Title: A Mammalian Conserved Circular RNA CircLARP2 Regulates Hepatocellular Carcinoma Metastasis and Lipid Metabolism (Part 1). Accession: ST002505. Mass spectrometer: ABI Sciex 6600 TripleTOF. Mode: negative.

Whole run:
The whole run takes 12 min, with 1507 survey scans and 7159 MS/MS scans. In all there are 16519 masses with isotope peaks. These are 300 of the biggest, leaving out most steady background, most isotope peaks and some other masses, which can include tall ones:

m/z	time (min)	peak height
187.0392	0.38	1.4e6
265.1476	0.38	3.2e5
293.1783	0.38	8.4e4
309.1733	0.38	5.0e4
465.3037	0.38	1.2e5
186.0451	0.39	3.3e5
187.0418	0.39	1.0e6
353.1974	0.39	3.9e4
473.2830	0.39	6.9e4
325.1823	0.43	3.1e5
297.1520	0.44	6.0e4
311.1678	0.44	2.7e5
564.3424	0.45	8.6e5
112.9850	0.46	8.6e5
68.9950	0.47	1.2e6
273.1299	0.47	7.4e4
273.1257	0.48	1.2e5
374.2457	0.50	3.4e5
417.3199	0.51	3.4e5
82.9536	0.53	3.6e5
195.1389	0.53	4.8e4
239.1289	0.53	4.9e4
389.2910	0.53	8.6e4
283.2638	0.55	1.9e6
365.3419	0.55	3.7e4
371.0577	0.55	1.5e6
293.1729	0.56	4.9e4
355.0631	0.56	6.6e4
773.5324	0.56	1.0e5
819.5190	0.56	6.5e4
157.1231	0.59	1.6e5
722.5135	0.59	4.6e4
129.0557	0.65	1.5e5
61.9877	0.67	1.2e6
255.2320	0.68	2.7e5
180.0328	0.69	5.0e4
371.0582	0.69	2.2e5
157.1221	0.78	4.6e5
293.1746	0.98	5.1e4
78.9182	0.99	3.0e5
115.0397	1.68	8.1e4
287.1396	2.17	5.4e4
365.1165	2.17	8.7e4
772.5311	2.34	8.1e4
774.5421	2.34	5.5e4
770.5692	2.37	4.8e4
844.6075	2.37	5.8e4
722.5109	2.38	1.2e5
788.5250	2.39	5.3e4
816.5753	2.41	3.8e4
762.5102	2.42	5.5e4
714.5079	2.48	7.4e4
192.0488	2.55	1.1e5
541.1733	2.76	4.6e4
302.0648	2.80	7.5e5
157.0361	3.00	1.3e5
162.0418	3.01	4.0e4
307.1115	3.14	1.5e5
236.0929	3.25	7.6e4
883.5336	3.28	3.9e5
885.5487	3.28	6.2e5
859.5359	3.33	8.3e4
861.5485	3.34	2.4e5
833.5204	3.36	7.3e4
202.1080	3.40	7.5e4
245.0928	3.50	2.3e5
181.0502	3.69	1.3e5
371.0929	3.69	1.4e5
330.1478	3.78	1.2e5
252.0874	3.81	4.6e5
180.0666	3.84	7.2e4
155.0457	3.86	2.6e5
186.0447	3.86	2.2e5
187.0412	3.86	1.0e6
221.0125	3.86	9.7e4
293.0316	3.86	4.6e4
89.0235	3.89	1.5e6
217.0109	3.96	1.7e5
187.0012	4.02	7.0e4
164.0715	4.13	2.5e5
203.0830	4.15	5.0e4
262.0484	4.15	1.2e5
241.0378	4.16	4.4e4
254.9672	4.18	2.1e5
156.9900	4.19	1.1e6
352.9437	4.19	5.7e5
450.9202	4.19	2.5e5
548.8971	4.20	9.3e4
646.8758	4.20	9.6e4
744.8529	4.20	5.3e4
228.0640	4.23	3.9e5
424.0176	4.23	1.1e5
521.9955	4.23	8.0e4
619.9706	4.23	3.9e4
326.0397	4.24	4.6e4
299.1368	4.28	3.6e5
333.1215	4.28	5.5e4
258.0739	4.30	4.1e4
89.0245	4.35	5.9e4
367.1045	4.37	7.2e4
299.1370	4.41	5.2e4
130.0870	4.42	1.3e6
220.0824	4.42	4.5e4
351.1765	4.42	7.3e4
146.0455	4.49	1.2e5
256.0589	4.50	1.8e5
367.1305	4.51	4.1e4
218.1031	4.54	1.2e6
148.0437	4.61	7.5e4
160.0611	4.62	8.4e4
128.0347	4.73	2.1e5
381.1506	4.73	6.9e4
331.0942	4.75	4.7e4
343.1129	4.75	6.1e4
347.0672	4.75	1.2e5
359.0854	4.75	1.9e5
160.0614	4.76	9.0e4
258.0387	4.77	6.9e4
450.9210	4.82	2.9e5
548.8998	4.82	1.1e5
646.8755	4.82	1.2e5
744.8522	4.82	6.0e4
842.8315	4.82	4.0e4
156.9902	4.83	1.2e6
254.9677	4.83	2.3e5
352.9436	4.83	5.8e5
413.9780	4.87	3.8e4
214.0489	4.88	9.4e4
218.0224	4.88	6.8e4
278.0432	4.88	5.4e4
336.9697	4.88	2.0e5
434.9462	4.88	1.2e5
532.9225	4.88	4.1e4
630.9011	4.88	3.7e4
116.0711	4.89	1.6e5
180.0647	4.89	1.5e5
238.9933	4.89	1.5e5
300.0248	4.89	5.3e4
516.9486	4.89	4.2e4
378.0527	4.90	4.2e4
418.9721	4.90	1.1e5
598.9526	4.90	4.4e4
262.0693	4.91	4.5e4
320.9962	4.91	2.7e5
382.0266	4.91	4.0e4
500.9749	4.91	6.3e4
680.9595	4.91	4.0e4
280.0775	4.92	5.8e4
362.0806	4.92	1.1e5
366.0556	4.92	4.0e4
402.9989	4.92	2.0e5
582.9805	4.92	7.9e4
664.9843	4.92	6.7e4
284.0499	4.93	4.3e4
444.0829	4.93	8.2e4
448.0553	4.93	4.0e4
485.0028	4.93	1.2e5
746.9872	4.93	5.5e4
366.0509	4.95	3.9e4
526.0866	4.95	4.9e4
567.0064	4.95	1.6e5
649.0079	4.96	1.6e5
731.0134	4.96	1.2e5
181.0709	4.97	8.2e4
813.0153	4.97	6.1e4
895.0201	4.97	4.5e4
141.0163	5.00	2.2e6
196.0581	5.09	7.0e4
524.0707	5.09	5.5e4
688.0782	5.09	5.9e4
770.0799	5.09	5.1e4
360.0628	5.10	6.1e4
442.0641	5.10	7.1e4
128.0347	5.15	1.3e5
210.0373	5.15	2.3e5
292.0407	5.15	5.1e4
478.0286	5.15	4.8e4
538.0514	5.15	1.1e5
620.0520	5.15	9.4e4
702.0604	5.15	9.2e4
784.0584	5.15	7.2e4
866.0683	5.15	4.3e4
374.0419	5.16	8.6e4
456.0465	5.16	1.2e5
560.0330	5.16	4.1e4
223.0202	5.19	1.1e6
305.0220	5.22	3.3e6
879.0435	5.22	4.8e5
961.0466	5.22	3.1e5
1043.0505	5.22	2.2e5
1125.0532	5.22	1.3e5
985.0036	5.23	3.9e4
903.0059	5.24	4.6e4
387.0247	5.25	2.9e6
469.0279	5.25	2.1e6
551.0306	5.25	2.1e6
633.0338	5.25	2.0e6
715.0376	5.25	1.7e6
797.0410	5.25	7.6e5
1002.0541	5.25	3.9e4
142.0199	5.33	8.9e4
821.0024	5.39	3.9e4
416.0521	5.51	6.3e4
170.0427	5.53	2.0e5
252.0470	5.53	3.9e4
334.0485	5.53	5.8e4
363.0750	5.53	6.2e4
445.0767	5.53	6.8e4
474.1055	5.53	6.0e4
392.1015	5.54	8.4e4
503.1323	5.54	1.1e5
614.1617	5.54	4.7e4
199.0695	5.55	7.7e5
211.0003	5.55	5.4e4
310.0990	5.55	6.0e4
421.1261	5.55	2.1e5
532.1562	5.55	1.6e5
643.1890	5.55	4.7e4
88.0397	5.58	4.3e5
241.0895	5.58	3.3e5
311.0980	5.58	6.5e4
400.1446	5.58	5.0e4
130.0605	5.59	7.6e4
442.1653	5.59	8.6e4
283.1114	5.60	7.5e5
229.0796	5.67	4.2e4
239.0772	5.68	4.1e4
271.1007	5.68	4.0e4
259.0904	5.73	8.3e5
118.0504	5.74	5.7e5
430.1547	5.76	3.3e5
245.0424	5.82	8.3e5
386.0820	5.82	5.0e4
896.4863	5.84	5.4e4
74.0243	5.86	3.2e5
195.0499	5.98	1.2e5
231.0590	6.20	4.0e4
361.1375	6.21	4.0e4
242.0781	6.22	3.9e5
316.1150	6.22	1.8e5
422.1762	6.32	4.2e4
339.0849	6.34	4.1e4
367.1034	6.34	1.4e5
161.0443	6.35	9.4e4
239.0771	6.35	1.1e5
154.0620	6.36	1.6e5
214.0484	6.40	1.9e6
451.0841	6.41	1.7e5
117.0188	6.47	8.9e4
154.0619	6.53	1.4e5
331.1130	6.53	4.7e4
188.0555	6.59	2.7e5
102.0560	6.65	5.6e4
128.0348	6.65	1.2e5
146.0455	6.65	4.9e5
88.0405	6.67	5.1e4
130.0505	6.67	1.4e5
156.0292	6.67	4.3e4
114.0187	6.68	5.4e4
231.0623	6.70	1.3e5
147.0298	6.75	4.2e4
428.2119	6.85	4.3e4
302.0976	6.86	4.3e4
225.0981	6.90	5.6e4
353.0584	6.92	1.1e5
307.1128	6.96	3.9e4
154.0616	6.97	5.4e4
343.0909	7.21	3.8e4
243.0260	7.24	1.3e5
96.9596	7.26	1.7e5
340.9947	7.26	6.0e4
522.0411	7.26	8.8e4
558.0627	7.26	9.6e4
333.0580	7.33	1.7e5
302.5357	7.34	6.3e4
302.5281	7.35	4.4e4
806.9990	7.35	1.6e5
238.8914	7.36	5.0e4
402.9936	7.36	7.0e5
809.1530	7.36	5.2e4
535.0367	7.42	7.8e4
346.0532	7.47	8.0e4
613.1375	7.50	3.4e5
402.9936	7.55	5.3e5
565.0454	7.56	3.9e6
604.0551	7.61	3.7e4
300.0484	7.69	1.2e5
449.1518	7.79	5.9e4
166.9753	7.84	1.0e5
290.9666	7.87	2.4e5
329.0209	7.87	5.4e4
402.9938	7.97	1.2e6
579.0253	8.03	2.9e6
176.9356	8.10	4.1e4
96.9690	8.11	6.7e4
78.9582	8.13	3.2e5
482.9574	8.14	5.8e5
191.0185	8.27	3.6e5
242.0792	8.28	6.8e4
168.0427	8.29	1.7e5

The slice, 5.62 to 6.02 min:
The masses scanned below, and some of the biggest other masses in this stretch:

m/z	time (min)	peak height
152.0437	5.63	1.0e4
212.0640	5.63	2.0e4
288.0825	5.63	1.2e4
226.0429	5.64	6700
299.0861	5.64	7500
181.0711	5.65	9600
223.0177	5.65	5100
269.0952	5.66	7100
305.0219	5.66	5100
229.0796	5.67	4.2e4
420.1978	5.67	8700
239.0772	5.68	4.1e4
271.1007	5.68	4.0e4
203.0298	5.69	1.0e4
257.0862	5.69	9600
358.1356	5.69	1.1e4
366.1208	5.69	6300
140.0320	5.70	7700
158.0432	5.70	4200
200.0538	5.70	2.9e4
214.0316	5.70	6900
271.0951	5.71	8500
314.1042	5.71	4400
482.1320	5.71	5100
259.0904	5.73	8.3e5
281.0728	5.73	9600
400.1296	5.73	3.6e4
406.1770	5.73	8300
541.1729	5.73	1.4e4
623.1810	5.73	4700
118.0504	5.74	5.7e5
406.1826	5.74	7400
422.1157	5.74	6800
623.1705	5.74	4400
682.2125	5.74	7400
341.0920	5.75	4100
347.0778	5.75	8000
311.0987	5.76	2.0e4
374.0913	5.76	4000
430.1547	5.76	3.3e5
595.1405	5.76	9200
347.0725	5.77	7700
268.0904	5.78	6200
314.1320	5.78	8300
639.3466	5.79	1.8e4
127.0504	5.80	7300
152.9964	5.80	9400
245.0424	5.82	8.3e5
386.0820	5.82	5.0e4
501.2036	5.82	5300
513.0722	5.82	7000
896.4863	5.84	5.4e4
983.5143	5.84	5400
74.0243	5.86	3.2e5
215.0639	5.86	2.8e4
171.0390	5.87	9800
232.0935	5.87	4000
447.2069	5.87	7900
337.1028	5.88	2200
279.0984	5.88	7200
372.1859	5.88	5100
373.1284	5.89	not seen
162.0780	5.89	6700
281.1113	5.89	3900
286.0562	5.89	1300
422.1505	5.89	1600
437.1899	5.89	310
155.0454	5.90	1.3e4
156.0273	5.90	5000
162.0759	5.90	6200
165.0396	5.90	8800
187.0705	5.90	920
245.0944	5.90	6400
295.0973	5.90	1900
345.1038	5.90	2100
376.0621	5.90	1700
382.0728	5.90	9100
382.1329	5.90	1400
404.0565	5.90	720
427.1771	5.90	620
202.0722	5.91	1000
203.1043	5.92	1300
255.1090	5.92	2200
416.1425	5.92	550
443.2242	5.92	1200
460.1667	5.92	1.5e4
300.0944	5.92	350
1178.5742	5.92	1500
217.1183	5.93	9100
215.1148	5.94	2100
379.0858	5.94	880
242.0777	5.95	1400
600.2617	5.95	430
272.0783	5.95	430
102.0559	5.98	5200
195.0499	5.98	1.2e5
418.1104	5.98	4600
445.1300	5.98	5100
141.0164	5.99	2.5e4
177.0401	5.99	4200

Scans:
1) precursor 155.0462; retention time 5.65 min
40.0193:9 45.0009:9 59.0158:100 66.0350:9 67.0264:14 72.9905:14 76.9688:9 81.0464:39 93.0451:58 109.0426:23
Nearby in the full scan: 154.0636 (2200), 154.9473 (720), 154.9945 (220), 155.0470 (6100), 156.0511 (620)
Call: Precursor loses C2H2O3 to 81.0464. Ion formula C6H7N2O3-; adduct and structure open.

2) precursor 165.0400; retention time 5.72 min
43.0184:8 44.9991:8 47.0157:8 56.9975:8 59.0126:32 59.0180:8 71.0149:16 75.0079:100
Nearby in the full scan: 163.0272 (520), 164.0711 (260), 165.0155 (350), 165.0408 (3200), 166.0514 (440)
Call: Ion formula C5H9O6-; adduct and structure open. Estimated probability 1.00.

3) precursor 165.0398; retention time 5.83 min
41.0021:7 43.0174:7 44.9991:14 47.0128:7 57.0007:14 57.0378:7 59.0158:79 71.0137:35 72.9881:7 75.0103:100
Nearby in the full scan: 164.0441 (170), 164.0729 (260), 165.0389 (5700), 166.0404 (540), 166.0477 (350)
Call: Ion formula C5H9O6-; adduct and structure open. Much of the strong signal is not assigned to this ion.

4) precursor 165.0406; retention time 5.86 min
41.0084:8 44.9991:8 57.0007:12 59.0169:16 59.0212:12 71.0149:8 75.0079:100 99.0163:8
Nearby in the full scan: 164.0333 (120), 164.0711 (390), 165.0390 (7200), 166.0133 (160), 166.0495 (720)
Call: C5H9O6-; most likely C5H10O6 as [M-H]-. No structure assigned. A better scan would help confirm this. Estimated probability 0.80.
Possible structures for C5H10O6 [M-H]- (probability):
Xylonic acid, O=C(O)C(O)C(O)C(O)CO: 24%
other: 76%

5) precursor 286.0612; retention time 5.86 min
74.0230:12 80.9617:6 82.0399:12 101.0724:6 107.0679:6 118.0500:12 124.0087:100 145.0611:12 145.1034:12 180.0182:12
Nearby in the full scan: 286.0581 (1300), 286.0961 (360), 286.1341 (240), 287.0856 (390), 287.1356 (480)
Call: Precursor loses C6H10O5 to 124.0087. By mass alone: 118.0500 C4H8NO3-, 101.0724 C4H9N2O-, 74.0230 C2H4NO2-.

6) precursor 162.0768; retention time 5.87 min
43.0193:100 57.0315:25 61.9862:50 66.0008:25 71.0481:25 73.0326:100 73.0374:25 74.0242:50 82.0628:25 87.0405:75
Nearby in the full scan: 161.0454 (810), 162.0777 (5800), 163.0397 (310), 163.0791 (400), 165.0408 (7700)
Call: Ion formula C6H12NO4-; adduct and structure open. Much of the strong signal is not assigned to this ion.

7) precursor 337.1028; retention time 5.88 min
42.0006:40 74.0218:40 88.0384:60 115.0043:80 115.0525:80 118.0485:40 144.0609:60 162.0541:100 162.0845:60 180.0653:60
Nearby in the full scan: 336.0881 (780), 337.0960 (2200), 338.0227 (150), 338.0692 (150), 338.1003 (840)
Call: Tentative composition C15H17N2O7-. A better scan would help confirm this.

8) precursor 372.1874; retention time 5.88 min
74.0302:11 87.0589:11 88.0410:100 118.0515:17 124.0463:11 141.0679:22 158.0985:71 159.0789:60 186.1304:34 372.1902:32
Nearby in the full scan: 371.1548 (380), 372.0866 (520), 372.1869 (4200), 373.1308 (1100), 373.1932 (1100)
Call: C15H26N5O6-; most likely C15H27N5O6 as [M-H]-. No structure assigned. A better scan would help confirm this. Estimated probability 0.71.
Possible structures for C15H27N5O6 [M-H]- (probability):
CC(N)C(=O)NC(C)C(=O)NC(C)C(=O)NC(C)C(=O)NC(C)C(=O)O: 31%
other: 69%

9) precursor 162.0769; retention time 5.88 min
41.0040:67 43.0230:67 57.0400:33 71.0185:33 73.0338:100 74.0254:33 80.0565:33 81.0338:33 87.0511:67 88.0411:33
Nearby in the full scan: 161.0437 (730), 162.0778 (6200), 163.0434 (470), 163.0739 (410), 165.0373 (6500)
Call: Tentative composition C6H12NO4-. Much of the strong signal is not assigned to this ion.

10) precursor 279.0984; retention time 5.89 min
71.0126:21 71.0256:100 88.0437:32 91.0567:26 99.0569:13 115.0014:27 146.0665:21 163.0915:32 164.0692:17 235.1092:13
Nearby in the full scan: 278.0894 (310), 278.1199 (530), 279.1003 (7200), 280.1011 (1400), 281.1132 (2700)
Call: Precursor loses CO2 to 235.1092. By mass alone: 99.0569 C4H7N2O-, 71.0256 C2H3N2O-, 71.0126 C3H3O2-.

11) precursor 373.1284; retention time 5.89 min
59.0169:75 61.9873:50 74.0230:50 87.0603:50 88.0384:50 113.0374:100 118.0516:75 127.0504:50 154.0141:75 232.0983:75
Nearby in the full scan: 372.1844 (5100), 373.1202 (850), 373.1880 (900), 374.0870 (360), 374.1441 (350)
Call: By mass alone: 154.0141 C6H4NO4-, 74.0230 C2H4NO2-.

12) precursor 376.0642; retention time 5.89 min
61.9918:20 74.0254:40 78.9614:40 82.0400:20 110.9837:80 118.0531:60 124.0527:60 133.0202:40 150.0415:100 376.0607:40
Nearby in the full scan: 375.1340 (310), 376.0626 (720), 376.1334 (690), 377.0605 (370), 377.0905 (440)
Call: Tentative composition C11H15N5O8P-. A better scan would help confirm this. Estimated probability 0.70.

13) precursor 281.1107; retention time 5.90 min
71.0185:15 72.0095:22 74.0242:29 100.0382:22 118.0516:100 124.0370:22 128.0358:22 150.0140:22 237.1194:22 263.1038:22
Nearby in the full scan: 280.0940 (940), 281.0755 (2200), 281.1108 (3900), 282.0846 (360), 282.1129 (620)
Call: Precursor loses CO2 to 237.1194. By mass alone: 74.0242 C2H4NO2-, 72.0095 C2H2NO2-. Candidate ion formulas, none certain: C8H17N4O7- 0.16.

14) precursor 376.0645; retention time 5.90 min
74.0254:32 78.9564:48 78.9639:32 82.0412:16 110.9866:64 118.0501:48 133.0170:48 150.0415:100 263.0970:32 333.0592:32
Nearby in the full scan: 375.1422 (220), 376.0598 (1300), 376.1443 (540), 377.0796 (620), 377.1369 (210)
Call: Precursor loses HNCO to 333.0592. C11H15N5O8P-; most likely C11H16N5O8P as [M-H]-. No structure assigned. A better scan would help confirm this. Estimated probability 0.85.
Possible structures for C11H16N5O8P [M-H]- (probability):
COP(=O)(O)OC1C(CO)OC(n2cnc3c(=O)[nH]c(N)nc32)C1O: 17%
COP(=O)(O)OCC1OC(n2cnc3c(=O)[nH]c(N)nc32)C(O)C1O: 7%
other: 76%

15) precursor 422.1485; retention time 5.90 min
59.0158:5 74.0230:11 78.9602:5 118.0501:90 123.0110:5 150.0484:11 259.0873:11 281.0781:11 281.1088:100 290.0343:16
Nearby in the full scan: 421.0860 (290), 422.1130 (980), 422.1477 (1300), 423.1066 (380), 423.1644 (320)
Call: By mass alone: 118.0501 C4H8NO3-, 74.0230 C2H4NO2-.

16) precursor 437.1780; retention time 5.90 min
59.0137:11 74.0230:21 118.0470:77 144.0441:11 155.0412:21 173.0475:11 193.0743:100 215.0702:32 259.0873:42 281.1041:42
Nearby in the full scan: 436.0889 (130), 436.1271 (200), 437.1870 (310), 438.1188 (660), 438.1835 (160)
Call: By mass alone: 74.0230 C2H4NO2-, 59.0137 C2H3O2-.

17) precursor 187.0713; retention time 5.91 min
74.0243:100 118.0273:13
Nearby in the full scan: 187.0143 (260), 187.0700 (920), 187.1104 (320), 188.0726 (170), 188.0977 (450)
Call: Tentative composition C7H11N2O4-. This ion alone may not settle the call. Estimated probability 0.53.

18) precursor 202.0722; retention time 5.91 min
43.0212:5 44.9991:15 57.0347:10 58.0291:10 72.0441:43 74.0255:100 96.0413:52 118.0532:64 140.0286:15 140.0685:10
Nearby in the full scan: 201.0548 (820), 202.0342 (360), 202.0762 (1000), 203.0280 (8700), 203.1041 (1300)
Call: Tentative composition C8H12NO5-. Estimated probability 0.65. Likely class: Carboxylic acids and derivatives.
Possible structures for C8H13NO5 [M-H]- (probability):
3-hydroxy-2-(3-oxobutanoylamino)butanoic acid, CC(=O)CC(=O)NC(C(=O)O)C(C)O: 41%
2-(diacetylamino)-3-hydroxybutanoic acid, CC(=O)N(C(C)=O)C(C(=O)O)C(C)O: 7%
other: 52%

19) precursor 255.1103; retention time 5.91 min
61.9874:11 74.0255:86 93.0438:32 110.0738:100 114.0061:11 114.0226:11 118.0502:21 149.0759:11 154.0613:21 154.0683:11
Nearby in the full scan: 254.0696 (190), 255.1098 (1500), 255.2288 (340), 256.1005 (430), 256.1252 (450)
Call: Ion formula C10H15N4O4-; adduct and structure open. Estimated probability 1.00. Likely class: Carboxylic acids and derivatives.

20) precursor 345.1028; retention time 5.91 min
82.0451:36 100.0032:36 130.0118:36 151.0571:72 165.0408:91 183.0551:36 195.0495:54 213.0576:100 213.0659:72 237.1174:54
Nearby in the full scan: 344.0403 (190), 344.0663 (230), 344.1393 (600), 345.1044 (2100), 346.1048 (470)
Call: By mass alone: 100.0032 C3H2NO3-. Candidate ion formulas, none certain: C16H17N4O3S- 0.51. Top candidate: [M-H]- of C16H18N4O3S.

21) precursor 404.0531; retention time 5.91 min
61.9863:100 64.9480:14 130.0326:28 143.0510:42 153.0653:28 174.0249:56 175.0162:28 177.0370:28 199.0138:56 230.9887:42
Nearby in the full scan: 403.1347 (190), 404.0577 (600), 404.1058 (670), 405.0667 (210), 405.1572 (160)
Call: Not annotated.

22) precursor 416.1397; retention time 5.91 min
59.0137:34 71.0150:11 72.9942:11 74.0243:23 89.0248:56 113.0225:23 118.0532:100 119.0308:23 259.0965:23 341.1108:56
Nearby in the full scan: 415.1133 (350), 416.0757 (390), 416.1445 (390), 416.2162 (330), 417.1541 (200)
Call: C14H26NO13-; most likely C14H27NO13 as [M-H]-. No structure assigned.

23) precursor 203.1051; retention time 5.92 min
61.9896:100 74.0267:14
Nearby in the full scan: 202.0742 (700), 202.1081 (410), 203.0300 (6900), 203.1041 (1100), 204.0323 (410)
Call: Ion formula C8H15N2O4-; adduct and structure open. Estimated probability 0.97. Likely class: Carboxylic acids and derivatives.

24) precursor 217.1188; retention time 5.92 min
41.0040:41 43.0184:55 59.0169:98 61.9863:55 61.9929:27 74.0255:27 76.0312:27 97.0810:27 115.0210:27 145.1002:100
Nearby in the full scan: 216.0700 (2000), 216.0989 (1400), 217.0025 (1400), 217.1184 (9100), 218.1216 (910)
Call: Ion formula C9H17N2O4-; adduct and structure open. Much of the strong signal is not assigned to this ion.

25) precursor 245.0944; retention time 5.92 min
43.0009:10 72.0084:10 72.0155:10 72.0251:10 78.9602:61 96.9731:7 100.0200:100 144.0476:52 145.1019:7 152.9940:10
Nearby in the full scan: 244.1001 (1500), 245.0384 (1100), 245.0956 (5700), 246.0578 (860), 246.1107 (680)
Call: By mass alone: 145.1019 C11H13-, 72.0084 C2H2NO2-.

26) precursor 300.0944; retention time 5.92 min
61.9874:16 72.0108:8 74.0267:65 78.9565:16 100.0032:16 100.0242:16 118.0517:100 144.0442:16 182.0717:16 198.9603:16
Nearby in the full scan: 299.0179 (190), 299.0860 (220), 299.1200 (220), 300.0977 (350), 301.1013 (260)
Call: By mass alone: 100.0032 C3H2NO3-.

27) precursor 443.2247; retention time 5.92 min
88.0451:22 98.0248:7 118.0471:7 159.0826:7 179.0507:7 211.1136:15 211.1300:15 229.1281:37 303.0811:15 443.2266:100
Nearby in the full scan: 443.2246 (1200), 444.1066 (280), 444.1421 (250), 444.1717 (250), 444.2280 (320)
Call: [M-H]- of C18H32N6O7; a weak lead is CC(N)C(=O)NC(C)C(=O)NC(C)C(=O)NC(C)C(=O)NC(C)C(=O)NC(C)C(=O)O or something close to it. A better scan would help confirm this. Estimated probability 0.61.

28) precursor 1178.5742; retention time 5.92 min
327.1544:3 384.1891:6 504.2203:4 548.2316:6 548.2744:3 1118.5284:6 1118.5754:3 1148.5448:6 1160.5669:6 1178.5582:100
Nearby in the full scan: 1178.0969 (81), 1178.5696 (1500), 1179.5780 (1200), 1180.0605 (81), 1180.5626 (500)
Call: Precursor loses H2O to 1160.5669.

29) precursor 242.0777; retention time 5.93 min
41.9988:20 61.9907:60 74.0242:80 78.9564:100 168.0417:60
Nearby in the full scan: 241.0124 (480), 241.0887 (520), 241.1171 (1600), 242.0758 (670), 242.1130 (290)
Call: Ion formula C7H17NO6P-; adduct and structure open. A better scan would help confirm this. Much of the strong signal is not assigned to this ion.

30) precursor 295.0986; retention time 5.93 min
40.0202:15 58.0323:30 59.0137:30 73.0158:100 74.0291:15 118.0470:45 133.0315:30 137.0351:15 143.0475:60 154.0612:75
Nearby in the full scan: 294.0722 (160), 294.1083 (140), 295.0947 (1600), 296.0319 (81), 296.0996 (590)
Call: By mass alone: 59.0137 C2H3O2-, 40.0202 C2H2N-.

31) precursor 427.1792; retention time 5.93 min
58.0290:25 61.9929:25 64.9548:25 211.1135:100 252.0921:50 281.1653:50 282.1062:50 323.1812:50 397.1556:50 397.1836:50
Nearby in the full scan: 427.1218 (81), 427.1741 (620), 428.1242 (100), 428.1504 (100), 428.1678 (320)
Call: By mass alone: 58.0290 C2H4NO-.

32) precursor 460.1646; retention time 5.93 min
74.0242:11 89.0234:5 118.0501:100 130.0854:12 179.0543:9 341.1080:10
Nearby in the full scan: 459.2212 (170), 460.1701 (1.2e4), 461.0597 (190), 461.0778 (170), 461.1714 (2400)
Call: Tentative composition C16H30NO14-. Estimated probability 0.57.

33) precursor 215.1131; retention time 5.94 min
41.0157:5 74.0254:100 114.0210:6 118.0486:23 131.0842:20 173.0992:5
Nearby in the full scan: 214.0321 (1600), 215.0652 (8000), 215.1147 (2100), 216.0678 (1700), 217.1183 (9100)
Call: By mass alone: 74.0254 C2H4NO2-. Candidate ion formulas, none certain: C8H15N4O3- 0.13. The spectrum may be mixed.

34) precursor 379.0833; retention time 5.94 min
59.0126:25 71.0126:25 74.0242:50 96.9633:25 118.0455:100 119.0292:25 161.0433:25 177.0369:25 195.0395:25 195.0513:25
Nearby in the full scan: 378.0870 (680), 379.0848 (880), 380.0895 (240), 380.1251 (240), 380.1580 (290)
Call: By mass alone: 74.0242 C2H4NO2-, 71.0126 C3H3O2-, 59.0126 C2H3O2-.

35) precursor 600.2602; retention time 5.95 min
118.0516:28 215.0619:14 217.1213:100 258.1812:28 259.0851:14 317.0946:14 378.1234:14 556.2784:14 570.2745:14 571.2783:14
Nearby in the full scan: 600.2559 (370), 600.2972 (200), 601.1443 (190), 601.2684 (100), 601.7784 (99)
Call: Candidate ion formulas, none certain: C28H43NO11P- 0.20; C28H42NO13- 0.13. The spectrum may be mixed.

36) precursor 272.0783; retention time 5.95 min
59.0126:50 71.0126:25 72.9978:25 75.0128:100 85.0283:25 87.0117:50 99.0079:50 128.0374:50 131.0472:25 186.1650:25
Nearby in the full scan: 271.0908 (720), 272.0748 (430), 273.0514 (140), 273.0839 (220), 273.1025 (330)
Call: Tentative composition C11H14NO7-. This ion alone may not settle the call.

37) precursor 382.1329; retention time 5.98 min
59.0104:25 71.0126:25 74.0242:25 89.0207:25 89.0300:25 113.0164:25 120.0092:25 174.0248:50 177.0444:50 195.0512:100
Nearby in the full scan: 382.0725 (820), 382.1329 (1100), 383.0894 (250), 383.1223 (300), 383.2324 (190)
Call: [M-H]- of C14H25NO11; a weak lead is Gal.beta.1-4GlcNAc, CC(=O)NC1C(O)OC(CO)C(OC2OC(CO)C(O)C(O)C2O)C1O or something close to it. A better scan would help confirm this. Estimated probability 0.52.
Possible structures for C14H25NO11 [M-H]- (probability):
Gal.beta.1-4GlcNAc, CC(=O)NC1C(O)OC(CO)C(OC2OC(CO)C(O)C(O)C2O)C1O: 33%
Glycan Lacto-N-biose, CC(=O)NC1C(O)OC(CO)C(O)C1OC1OC(CO)C(O)C(O)C1O: 6%
other: 61%

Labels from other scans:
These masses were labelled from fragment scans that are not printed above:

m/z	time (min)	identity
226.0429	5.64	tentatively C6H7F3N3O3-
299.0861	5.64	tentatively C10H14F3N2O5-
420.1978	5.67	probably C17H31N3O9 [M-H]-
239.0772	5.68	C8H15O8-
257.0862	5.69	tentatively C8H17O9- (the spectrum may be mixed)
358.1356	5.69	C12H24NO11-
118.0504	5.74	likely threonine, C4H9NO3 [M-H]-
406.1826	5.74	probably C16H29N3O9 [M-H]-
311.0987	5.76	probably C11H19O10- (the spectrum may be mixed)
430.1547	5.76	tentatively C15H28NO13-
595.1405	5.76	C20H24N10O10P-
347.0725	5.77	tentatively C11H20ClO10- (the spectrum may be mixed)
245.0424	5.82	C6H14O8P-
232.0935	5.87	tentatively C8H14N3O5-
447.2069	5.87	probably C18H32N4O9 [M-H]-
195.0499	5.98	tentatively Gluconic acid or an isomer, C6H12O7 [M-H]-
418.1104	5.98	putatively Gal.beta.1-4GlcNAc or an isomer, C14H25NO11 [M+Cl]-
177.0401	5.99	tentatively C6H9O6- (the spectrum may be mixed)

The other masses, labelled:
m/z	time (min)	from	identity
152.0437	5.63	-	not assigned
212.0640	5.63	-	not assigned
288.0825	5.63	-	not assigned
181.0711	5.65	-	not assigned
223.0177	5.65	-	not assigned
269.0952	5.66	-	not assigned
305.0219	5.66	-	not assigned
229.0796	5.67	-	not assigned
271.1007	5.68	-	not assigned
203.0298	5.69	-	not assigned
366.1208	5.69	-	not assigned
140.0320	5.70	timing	probably [M+Na-2H]- of the molecule that gives 118.0504 (likely threonine)
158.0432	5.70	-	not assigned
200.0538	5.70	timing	probably [M-H+CH3COONa]- of the molecule that gives 118.0504 (likely threonine)
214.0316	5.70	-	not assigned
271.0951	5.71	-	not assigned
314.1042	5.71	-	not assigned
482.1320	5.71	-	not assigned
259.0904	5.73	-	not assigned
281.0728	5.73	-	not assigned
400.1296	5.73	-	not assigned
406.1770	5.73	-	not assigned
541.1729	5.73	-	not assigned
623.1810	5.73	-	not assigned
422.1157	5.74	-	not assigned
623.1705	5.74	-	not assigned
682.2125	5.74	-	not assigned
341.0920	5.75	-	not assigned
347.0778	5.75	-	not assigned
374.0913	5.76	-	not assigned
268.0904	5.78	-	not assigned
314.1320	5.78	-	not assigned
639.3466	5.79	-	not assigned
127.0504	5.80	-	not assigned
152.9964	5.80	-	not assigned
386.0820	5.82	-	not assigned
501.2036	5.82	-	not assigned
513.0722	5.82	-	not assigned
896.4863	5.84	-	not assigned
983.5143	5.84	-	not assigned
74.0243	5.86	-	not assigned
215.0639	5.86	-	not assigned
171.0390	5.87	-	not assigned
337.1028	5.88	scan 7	tentatively C15H17N2O7-
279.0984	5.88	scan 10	not assigned
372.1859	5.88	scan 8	probably C15H27N5O6 [M-H]-
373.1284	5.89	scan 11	not assigned
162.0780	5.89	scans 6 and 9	probably C6H12NO4- (the spectrum may be mixed)
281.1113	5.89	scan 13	not assigned
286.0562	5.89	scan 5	not assigned
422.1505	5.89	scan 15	not assigned
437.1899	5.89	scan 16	not assigned
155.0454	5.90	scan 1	probably C6H7N2O3-
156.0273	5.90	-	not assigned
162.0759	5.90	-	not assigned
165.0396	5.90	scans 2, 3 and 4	probably C5H10O6 [M-H]-
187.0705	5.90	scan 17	tentatively C7H11N2O4-
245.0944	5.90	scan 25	not assigned
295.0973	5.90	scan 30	not assigned
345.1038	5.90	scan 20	not assigned
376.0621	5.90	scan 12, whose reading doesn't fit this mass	not assigned
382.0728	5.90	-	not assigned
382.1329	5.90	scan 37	tentatively Gal.beta.1-4GlcNAc or an isomer, C14H25NO11 [M-H]-
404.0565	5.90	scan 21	not assigned
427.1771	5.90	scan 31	not assigned
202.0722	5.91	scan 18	tentatively C8H12NO5-
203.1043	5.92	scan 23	C8H15N2O4-
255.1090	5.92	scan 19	C10H15N4O4-
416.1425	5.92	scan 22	probably C14H27NO13 [M-H]-
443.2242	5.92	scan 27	tentatively CC(N)C(=O)NC(C)C(=O)NC(C)C(=O)NC(C)C(=O)NC(C)C(=O)NC(C)C(=O)O or an isomer, C18H32N6O7 [M-H]-
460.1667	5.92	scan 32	tentatively C16H30NO14-
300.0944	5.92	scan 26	not assigned
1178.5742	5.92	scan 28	not assigned
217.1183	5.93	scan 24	probably C9H17N2O4- (the spectrum may be mixed)
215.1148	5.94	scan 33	not assigned
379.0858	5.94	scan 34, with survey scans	probably an isotope peak of 377.0845
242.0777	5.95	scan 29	probably C7H17NO6P- (the spectrum may be mixed)
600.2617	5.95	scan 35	not assigned
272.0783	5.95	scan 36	tentatively C11H14NO7-
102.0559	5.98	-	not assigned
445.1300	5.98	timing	probably [M+NO3]- of the molecule that gives 418.1104 (putatively Gal.beta.1-4GlcNAc or an isomer)
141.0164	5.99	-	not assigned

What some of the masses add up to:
- At 5.74 min, 3 masses probably come from one molecule, likely threonine (C4H9NO3): 118.0504 [M-H]-, 140.0320 [M+Na-2H]- and 200.0538 [M-H+CH3COONa]-.
- At 5.98 min, 2 masses probably come from one molecule, putatively Gal.beta.1-4GlcNAc or an isomer (C14H25NO11): 418.1104 [M+Cl]- and 445.1300 [M+NO3]-.